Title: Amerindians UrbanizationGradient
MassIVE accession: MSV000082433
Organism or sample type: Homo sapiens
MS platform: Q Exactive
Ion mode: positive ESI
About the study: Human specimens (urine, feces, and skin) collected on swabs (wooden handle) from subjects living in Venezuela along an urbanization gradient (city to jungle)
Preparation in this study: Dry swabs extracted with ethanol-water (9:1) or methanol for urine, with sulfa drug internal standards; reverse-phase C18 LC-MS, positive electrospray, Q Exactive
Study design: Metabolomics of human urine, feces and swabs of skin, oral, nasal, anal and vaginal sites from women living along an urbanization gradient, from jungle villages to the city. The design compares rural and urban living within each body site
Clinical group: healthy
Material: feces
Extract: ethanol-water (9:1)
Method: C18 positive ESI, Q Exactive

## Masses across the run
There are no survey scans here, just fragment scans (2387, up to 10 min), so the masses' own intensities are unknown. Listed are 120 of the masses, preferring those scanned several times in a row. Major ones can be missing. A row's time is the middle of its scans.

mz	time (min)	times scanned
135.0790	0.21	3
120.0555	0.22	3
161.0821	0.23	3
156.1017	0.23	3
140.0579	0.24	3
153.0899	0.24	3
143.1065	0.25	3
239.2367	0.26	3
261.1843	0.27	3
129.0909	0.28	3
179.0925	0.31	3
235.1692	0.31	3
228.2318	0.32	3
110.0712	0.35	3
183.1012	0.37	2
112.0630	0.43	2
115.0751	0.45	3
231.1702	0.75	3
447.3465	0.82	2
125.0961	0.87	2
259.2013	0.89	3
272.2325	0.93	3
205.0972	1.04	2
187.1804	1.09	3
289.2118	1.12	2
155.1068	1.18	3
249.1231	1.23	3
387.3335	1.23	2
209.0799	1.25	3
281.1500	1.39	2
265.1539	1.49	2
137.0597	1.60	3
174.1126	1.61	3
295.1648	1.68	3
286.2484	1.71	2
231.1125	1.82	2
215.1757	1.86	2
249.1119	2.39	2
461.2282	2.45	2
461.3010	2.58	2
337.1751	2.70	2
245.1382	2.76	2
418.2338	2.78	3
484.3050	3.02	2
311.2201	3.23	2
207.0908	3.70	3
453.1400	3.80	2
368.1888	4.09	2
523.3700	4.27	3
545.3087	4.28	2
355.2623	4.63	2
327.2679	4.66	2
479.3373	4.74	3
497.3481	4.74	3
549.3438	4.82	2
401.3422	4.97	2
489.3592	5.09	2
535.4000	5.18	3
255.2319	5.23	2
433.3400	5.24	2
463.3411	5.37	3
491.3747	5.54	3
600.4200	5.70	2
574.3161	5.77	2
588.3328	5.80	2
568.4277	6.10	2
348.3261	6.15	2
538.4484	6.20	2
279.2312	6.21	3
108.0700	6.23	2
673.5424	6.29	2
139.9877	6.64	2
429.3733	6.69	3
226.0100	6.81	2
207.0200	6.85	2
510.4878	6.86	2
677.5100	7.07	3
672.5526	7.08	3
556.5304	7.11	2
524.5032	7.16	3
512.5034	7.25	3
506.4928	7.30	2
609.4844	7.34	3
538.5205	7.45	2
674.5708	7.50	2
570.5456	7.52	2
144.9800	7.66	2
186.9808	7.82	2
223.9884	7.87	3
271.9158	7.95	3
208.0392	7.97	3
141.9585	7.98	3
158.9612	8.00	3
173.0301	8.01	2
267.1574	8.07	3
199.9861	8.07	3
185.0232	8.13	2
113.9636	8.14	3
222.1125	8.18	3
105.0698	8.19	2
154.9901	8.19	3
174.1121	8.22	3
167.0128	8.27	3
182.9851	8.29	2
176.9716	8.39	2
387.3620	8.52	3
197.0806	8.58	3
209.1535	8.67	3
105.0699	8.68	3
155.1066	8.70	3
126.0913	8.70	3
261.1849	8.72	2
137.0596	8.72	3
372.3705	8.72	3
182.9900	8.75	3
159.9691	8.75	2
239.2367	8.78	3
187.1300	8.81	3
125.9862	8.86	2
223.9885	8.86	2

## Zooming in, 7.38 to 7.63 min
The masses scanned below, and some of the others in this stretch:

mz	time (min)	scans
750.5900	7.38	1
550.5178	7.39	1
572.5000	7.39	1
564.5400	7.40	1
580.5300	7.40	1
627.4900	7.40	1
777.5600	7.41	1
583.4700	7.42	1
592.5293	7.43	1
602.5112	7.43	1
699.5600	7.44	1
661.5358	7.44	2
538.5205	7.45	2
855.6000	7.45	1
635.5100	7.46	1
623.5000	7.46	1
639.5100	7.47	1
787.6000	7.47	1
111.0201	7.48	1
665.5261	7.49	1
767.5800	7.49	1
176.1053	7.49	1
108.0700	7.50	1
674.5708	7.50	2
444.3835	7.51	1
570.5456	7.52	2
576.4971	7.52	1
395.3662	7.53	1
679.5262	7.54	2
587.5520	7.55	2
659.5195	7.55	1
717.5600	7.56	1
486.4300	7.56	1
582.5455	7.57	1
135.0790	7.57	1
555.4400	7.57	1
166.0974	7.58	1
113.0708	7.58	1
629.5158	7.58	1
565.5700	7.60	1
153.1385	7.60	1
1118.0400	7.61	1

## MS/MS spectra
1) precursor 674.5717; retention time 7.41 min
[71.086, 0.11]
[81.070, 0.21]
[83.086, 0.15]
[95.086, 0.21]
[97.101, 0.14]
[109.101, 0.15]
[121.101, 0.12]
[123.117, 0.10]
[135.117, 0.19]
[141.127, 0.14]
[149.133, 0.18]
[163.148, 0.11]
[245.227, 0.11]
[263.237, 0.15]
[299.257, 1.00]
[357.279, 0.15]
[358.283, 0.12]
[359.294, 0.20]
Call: Likely formula C42H72O5 ([M+NH4]+, ion C42H76NO5+). Confidence 0.78.
Peak assignments:
  359.294 = C24H39O2+
  357.279 = C24H37O2+
  299.257 = C18H35O3+
  263.237 = C18H31O+
  245.227 = C18H29+
  163.148 = C12H19+
  149.133 = C11H17+
  141.127 = C9H17O+
  135.117 = C10H15+
  123.117 = C9H15+
  109.101 = C8H13+
  97.101 = C7H13+
  95.086 = C7H11+
  83.086 = C6H11+
  81.070 = C6H9+
  71.086 = C5H11+

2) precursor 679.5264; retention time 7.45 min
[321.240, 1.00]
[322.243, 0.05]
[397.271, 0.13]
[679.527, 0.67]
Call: Appears at about the same time as scan 1, and together they fit one molecule, C42H72O5, as [M+NH4]+ there and [M+Na]+ here. That would make the ion C42H72NaO5+.
Peak assignments:
  679.527 = C42H72NaO5+ (precursor)
  397.271 = C24H38NaO3+
  321.240 = C18H34NaO3+

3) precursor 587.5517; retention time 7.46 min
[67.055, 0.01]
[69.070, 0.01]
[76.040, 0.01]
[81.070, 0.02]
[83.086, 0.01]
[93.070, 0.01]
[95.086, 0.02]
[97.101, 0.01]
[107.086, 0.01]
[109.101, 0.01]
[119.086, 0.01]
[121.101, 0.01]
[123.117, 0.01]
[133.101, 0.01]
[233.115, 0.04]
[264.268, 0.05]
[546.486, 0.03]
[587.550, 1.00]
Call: Fragments with one fitting formula: 133.101 C10H13+, 123.117 C9H15+, 119.086 C9H11+, 109.101 C8H13+, 107.086 C8H11+, 97.101 C7H13+, 95.086 C7H11+, 93.070 C7H9+, 83.086 C6H11+, 81.070 C6H9+, 76.040 C2H6NO2+, 69.070 C5H9+, 67.055 C5H7+. Formula: undetermined. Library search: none.

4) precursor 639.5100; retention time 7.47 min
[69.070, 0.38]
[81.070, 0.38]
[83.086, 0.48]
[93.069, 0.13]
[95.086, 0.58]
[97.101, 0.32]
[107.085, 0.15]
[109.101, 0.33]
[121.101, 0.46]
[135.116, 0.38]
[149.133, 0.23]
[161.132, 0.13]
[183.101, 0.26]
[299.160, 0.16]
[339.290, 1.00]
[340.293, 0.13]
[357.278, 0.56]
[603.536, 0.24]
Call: Neutral losses: HCl to 603.536. Fragments with one fitting formula: 161.132 C12H17+, 149.133 C11H17+, 135.116 C10H15+, 109.101 C8H13+, 107.085 C8H11+, 97.101 C7H13+, 95.086 C7H11+, 93.069 C7H9+, 83.086 C6H11+, 81.070 C6H9+, 69.070 C5H9+. Formula: undetermined. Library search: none.

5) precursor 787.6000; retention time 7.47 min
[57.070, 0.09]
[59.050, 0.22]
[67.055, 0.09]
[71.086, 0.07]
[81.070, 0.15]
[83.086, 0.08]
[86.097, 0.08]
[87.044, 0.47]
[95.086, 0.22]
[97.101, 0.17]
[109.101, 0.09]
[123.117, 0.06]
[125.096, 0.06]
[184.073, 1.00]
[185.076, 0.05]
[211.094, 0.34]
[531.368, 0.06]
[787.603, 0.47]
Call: Ion formula probably C44H85NO8P+. The selected precursor is its M+1 isotope peak. Confidence 0.54.

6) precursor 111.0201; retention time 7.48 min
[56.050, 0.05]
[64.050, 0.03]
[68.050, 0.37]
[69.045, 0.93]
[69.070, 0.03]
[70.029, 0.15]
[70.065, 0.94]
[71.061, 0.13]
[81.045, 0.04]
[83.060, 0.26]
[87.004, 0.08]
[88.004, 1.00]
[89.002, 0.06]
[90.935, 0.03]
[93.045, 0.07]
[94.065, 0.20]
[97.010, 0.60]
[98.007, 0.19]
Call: Formula: undetermined. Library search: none.

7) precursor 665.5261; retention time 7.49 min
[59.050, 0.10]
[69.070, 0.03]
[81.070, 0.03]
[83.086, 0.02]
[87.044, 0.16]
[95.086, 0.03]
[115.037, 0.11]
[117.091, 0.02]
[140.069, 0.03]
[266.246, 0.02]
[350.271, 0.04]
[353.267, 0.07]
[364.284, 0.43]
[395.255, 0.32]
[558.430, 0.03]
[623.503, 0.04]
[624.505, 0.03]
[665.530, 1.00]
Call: Fragments with one fitting formula: 95.086 C7H11+, 87.044 C4H7O2+, 83.086 C6H11+, 81.070 C6H9+, 69.070 C5H9+, 59.050 C3H7O+. Formula: undetermined. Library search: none.

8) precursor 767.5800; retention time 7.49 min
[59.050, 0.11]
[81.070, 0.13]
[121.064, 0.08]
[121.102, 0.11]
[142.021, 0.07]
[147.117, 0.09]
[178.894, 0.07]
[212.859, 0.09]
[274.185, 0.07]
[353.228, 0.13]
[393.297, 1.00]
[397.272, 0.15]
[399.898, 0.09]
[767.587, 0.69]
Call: Fragments with one fitting formula: 147.117 C11H15+, 81.070 C6H9+, 59.050 C3H7O+. Formula: undetermined. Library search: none.

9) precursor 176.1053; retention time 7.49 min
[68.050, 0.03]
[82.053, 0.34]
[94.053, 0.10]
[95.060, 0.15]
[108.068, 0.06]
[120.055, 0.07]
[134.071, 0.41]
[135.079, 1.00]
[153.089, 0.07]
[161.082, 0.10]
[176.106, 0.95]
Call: Fragments with one fitting formula: 120.055 C6H6N3+. Formula: undetermined. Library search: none.

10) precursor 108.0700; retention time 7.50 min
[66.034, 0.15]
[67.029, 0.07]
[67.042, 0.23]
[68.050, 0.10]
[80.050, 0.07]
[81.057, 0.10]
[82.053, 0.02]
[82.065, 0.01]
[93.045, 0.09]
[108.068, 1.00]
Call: Fragments with one fitting formula: 93.045 C5H5N2+, 80.050 C5H6N+, 68.050 C4H6N+, 67.029 C3H3N2+, 66.034 C4H4N+. Formula: undetermined. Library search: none.

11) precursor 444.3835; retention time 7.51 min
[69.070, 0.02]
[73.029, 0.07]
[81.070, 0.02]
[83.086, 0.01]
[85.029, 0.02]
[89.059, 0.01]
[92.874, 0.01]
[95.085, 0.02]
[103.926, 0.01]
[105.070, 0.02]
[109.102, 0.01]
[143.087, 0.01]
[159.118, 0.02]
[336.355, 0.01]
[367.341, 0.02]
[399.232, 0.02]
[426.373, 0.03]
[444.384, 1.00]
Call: Ion formula probably C29H50NO2+. Confidence 0.75.
Peak assignments:
  444.384 = C29H50NO2+ (precursor)
  426.373 = C29H48NO+ (H2O lost)
  159.118 = C12H15+
  109.102 = C8H13+
  105.070 = C8H9+
  95.085 = C7H11+
  85.029 = C4H5O2+
  83.086 = C6H11+
  81.070 = C6H9+
  73.029 = C3H5O2+
  69.070 = C5H9+
Ranked candidates:
  CCC(C=CC(C)C1CCC2C3CC(=NO)C4CC(O)CCC4(C)C3CCC12C)C(C)C as [M+H]+ (7%)
  CC(=O)OC1CCC2(C)C(CC=C3C4=CCC(C(C)CCCC(C)C)C4(C)CCC32)C1 as [M+NH4]+ (5%)
  none of these (88%)

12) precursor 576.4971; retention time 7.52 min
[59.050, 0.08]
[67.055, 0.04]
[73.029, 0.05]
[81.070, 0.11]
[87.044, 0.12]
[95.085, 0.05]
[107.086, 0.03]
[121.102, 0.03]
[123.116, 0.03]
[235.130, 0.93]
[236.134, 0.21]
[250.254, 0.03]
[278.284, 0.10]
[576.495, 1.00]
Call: Likely formula C34H67NO4 ([M+Na]+, ion C34H67NNaO4+). A better scan would help confirm this. Confidence 0.77.
Peak assignments:
  576.495 = C34H67NNaO4+ (precursor)
  278.284 = C19H36N+
  235.130 = C12H20NaO3+
  95.085 = C7H11+
  87.044 = C4H7O2+
  81.070 = C6H9+
  73.029 = C3H5O2+
  67.055 = C5H7+
  59.050 = C3H7O+

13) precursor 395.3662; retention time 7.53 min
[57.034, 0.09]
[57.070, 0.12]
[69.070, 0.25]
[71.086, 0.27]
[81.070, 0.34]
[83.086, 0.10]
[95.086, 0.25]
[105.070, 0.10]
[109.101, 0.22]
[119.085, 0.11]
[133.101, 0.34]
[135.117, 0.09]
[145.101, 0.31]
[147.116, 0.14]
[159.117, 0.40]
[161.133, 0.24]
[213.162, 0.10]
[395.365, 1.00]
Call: Fragments with one fitting formula: 161.133 C12H17+, 159.117 C12H15+, 147.116 C11H15+, 145.101 C11H13+, 135.117 C10H15+, 133.101 C10H13+, 119.085 C9H11+, 109.101 C8H13+, 105.070 C8H9+, 95.086 C7H11+, 83.086 C6H11+, 81.070 C6H9+, 71.086 C5H11+, 69.070 C5H9+, 57.070 C4H9+, 57.034 C3H5O+. Formula: undetermined. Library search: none.

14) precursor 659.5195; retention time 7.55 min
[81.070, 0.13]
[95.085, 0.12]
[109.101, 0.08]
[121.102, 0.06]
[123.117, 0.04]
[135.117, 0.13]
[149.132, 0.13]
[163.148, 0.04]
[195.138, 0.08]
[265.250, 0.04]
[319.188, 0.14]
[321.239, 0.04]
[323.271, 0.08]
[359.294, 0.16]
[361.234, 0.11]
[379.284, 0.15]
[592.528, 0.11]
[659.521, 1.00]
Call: Fragments with one fitting formula: 163.148 C12H19+, 149.132 C11H17+, 135.117 C10H15+, 123.117 C9H15+, 109.101 C8H13+, 95.085 C7H11+, 81.070 C6H9+. Formula: undetermined. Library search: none.

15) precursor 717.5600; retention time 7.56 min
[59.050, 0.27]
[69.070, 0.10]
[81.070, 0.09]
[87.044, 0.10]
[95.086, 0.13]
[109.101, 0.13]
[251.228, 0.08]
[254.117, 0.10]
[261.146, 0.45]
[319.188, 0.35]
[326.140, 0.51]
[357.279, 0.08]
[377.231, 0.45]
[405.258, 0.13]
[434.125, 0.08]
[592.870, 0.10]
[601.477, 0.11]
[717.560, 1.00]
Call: Fragments with one fitting formula: 109.101 C8H13+, 95.086 C7H11+, 87.044 C4H7O2+, 81.070 C6H9+, 69.070 C5H9+, 59.050 C3H7O+. Candidate ion formulas, none certain: C39H77N2O9+ 0.12. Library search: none.

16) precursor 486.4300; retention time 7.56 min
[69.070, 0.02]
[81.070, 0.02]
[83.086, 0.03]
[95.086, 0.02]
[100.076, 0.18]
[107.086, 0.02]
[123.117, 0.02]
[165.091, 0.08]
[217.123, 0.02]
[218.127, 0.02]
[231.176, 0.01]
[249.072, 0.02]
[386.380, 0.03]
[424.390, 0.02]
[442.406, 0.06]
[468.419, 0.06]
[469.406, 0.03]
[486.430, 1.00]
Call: Ion formula probably C32H56NO2+. Confidence 0.82.
Peak assignments:
  486.430 = C32H56NO2+ (precursor)
  469.406 = C32H53O2+ (NH3 lost)
  468.419 = C32H54NO+ (H2O lost)
  442.406 = C30H52NO+ (C2H4O lost)
  386.380 = C27H48N+
  217.123 = C14H17O2+
  165.091 = C10H13O2+
  123.117 = C9H15+
  107.086 = C8H11+
  100.076 = C5H10NO+
  95.086 = C7H11+
  83.086 = C6H11+
  81.070 = C6H9+
  69.070 = C5H9+
Ranked candidates for C32H55NO2 [M+H]+:
  CCC1(O)CC2=CCC3C4CCC(C(C)CCCC(C)C)C4(C)CCC3C2(C)C(C(=O)N(C)C)C1 (13%)
  CC(C)CCCC(C)C1CCC2C3CC=C4CC(O)(C(=O)NC(C)(C)C)CCC4(C)C3CCC12C (5%)
  CCC(C)NC(=O)C1(O)CCC2(C)C(=CCC3C2CCC2(C)C(C(C)CCCC(C)C)CCC32)C1 (5%)
  CCC(=O)NCCOC1CCC2(C)C(=CCC3C2CCC2(C)C(C(C)CCCC(C)C)CCC32)C1 (4%)
  none of these (73%)

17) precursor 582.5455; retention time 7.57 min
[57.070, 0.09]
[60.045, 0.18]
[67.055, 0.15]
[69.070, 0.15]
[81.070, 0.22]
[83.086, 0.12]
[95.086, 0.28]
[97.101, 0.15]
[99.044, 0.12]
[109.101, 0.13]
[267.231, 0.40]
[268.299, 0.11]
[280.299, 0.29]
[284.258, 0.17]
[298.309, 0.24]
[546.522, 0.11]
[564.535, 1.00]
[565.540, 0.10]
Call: The ion is C36H72NO4+. Confidence 0.95. Likely class: Fatty Acyls. A better scan would help confirm this.
Peak assignments:
  564.535 = C36H70NO3+ (H2O lost)
  546.522 = C36H68NO2+ (2 H2O lost)
  298.309 = C19H40NO+
  284.258 = C17H34NO2+
  280.299 = C19H38N+
  268.299 = C18H38N+
  267.231 = C17H31O2+
  109.101 = C8H13+
  99.044 = C5H7O2+
  97.101 = C7H13+
  95.086 = C7H11+
  83.086 = C6H11+
  81.070 = C6H9+
  69.070 = C5H9+
  67.055 = C5H7+
  57.070 = C4H9+

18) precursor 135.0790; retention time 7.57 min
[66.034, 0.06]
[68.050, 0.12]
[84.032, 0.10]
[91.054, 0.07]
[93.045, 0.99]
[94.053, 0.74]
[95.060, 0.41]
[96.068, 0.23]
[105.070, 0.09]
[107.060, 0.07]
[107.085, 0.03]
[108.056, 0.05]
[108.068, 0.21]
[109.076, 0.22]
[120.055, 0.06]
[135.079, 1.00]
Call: Neutral losses: HCN to 108.068. Fragments with one fitting formula: 120.055 C6H6N3+, 107.060 C6H7N2+, 105.070 C8H9+, 95.060 C5H7N2+, 93.045 C5H5N2+, 91.054 C7H7+, 68.050 C4H6N+, 66.034 C4H4N+. Formula: undetermined. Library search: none.

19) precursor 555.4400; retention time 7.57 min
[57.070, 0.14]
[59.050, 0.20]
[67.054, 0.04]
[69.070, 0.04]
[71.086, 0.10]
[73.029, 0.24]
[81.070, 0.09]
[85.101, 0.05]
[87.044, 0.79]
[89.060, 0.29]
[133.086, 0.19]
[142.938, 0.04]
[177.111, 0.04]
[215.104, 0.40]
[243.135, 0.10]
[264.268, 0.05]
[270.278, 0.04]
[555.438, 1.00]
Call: Fragments with one fitting formula: 89.060 C4H9O2+, 87.044 C4H7O2+, 85.101 C6H13+, 81.070 C6H9+, 73.029 C3H5O2+, 71.086 C5H11+, 59.050 C3H7O+, 57.070 C4H9+. Possible markers: 89.060 (polyethylene glycol unit). Formula: undetermined. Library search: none.

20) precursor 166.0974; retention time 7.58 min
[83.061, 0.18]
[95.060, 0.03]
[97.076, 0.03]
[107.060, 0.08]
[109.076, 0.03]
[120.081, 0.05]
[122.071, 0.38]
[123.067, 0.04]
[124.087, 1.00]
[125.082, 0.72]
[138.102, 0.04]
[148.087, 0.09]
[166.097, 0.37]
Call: Likely formula C8H11N3O ([M+H]+, ion C8H12N3O+). Confidence 0.87.
Peak assignments:
  166.097 = C8H12N3O+ (precursor)
  148.087 = C8H10N3+ (H2O lost)
  124.087 = C6H10N3+ (C2H2O lost)
  122.071 = C6H8N3+ (C2H4O lost)
  107.060 = C6H7N2+ (C2H5NO lost)
  83.061 = C4H7N2+ (C4H5NO lost)
Ranked candidates for C8H11N3O [M+H]+:
  N-[(2-methylpyrimidin-4-yl)methyl]acetamide, CC(=O)NCc1ccnc(C)n1 (5%)
  CC(=O)Cc1cnc(C)nc1N (in silico) (5%)
  Cc1ncc(CCC=O)c(N)n1 (in silico) (3%)
  none of these (87%)

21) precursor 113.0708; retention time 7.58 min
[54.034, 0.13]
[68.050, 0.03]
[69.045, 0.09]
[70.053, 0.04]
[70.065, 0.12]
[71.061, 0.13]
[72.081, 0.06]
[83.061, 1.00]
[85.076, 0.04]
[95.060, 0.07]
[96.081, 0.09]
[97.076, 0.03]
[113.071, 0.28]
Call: Likely formula C5H8N2O ([M+H]+, ion C5H9N2O+). Confidence 0.77.
Peak assignments:
  113.071 = C5H9N2O+ (precursor)
  95.060 = C5H7N2+ (H2O lost)
  83.061 = C4H7N2+ (CH2O lost)
  71.061 = C3H7N2+ (C2H2O lost)
  70.065 = C4H8N+ (HNCO lost)
  69.045 = C3H5N2+ (C2H4O lost)
  54.034 = C3H4N+ (C2H5NO lost)

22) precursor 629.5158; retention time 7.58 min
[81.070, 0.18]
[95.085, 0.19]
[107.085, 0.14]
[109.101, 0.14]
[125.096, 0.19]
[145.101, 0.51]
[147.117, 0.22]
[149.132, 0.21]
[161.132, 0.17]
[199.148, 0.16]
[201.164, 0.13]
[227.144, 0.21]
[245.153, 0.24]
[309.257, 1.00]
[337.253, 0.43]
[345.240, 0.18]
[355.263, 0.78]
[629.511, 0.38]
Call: Ion formula probably C40H69O5+. Another ion of the same compound would help confirm this. Confidence 0.61.
Peak assignments:
  629.511 = C40H69O5+ (precursor)
  355.263 = C24H35O2+
  337.253 = C24H33O+
  309.257 = C23H33+
  245.153 = C16H21O2+
  227.144 = C16H19O+
  201.164 = C15H21+
  199.148 = C15H19+
  161.132 = C12H17+
  149.132 = C11H17+
  147.117 = C11H15+
  145.101 = C11H13+
  125.096 = C8H13O+
  109.101 = C8H13+
  107.085 = C8H11+
  95.085 = C7H11+
  81.070 = C6H9+

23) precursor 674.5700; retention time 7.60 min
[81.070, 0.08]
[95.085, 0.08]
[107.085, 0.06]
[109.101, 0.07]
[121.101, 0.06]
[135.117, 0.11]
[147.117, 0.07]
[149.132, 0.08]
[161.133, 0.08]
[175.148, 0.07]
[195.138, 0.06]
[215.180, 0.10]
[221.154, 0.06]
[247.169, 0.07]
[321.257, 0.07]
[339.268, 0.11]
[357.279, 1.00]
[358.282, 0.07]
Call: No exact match. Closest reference: *OC1CCC2(C)C(CCC3C2CC(=O)C2(C)C(C(C)CCC(=O)O)CCC32)C1 with * = one 18:1 acyl chain ([M+NH4]+ 672.5562), shifted by +2.0157 (+H2). (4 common, 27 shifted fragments) Likely C42H72O5, observed as [M+NH4]+. The scaffold is a hypothesis.
Peak assignments:
  357.279 = C24H37O2+
  339.268 = C24H35O+
  321.257 = C24H33+
  247.169 = C16H23O2+
  215.180 = C16H23+
  175.148 = C13H19+
  161.133 = C12H17+
  149.132 = C11H17+
  147.117 = C11H15+
  135.117 = C10H15+
  109.101 = C8H13+
  107.085 = C8H11+
  95.085 = C7H11+
  81.070 = C6H9+

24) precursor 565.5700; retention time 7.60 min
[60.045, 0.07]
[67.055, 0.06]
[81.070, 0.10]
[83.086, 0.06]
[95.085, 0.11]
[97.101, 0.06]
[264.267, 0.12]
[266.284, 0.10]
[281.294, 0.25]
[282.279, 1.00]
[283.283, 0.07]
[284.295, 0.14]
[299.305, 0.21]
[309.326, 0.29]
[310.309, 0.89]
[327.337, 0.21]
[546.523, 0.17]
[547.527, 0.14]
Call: [M+H]+ of C36H72N2O2; probably N-[2-(hexadecanoylamino)ethyl]octadecanamide, CCCCCCCCCCCCCCCCCC(=O)NCCNC(=O)CCCCCCCCCCCCCCC or a near isomer. Confidence 0.71.
Peak assignments:
  327.337 = C20H43N2O+
  310.309 = C20H40NO+
  309.326 = C20H41N2+
  299.305 = C18H39N2O+
  284.295 = C18H38NO+
  282.279 = C18H36NO+
  281.294 = C18H37N2+
  266.284 = C18H36N+
  264.267 = C18H34N+
  97.101 = C7H13+
  95.085 = C7H11+
  83.086 = C6H11+
  81.070 = C6H9+
  67.055 = C5H7+
  60.045 = C2H6NO+

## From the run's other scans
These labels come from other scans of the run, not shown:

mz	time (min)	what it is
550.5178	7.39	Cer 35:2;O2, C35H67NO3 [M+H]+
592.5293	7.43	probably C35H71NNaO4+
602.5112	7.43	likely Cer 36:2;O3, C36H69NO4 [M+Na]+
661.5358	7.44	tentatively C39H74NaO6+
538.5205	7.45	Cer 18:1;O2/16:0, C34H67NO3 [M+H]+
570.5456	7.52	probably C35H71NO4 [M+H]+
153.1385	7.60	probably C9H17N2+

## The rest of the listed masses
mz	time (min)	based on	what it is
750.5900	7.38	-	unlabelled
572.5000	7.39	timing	probably [M+Na]+ of the molecule that gives 550.5178 (Cer 35:2;O2)
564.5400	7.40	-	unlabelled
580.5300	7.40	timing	probably [M+H]+ of the molecule that gives 602.5112 (likely Cer 36:2;O3)
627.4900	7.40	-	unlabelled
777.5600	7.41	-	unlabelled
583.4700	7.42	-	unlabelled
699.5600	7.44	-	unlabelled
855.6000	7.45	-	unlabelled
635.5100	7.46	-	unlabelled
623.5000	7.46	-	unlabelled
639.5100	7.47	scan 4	unlabelled
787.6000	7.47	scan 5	perhaps an isotope peak of C44H85NO8P+
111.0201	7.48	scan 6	unlabelled
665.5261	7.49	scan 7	unlabelled
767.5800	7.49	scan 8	unlabelled
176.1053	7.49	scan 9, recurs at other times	unlabelled (perhaps background, or a peak's tail)
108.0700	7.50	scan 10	unlabelled
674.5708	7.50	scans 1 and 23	probably C42H72O5 [M+NH4]+
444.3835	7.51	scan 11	tentatively C29H50NO2+
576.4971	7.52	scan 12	probably C34H67NO4 [M+Na]+
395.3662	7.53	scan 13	unlabelled
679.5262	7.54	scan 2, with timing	probably [M+Na]+ of the molecule that gives 674.5708 (C42H72O5)
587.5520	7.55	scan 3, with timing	probably [M+Na]+ of the molecule that gives 565.5700 (likely N-[2-(hexadecanoylamino)ethyl]octadecanamide or an isomer), usually a lab contaminant
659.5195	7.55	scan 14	unlabelled
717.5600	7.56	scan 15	unlabelled
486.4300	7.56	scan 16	tentatively C32H56NO2+
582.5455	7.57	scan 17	probably C36H72NO4+
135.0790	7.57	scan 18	unlabelled
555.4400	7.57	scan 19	unlabelled
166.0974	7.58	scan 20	probably C8H11N3O [M+H]+
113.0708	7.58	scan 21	probably C5H8N2O [M+H]+
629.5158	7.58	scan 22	tentatively C40H69O5+
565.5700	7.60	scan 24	likely N-[2-(hexadecanoylamino)ethyl]octadecanamide or an isomer, C36H72N2O2 [M+H]+, usually a lab contaminant
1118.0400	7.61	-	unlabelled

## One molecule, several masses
- At 7.39 min, 2 masses probably come from one molecule, Cer 35:2;O2 (C35H67NO3): 550.5178 [M+H]+ and 572.5000 [M+Na]+.
- At 7.43 min, 2 masses probably come from one molecule, likely Cer 36:2;O3 (C36H69NO4): 602.5112 [M+Na]+ and 580.5300 [M+H]+.
- At 7.50 min, 2 masses probably come from one molecule, C42H72O5: 674.5708 [M+NH4]+ and 679.5262 [M+Na]+.
- At 7.60 min, 2 masses probably come from one molecule, likely N-[2-(hexadecanoylamino)ethyl]octadecanamide or an isomer (C36H72N2O2), usually a lab contaminant: 565.5700 [M+H]+ and 587.5520 [M+Na]+.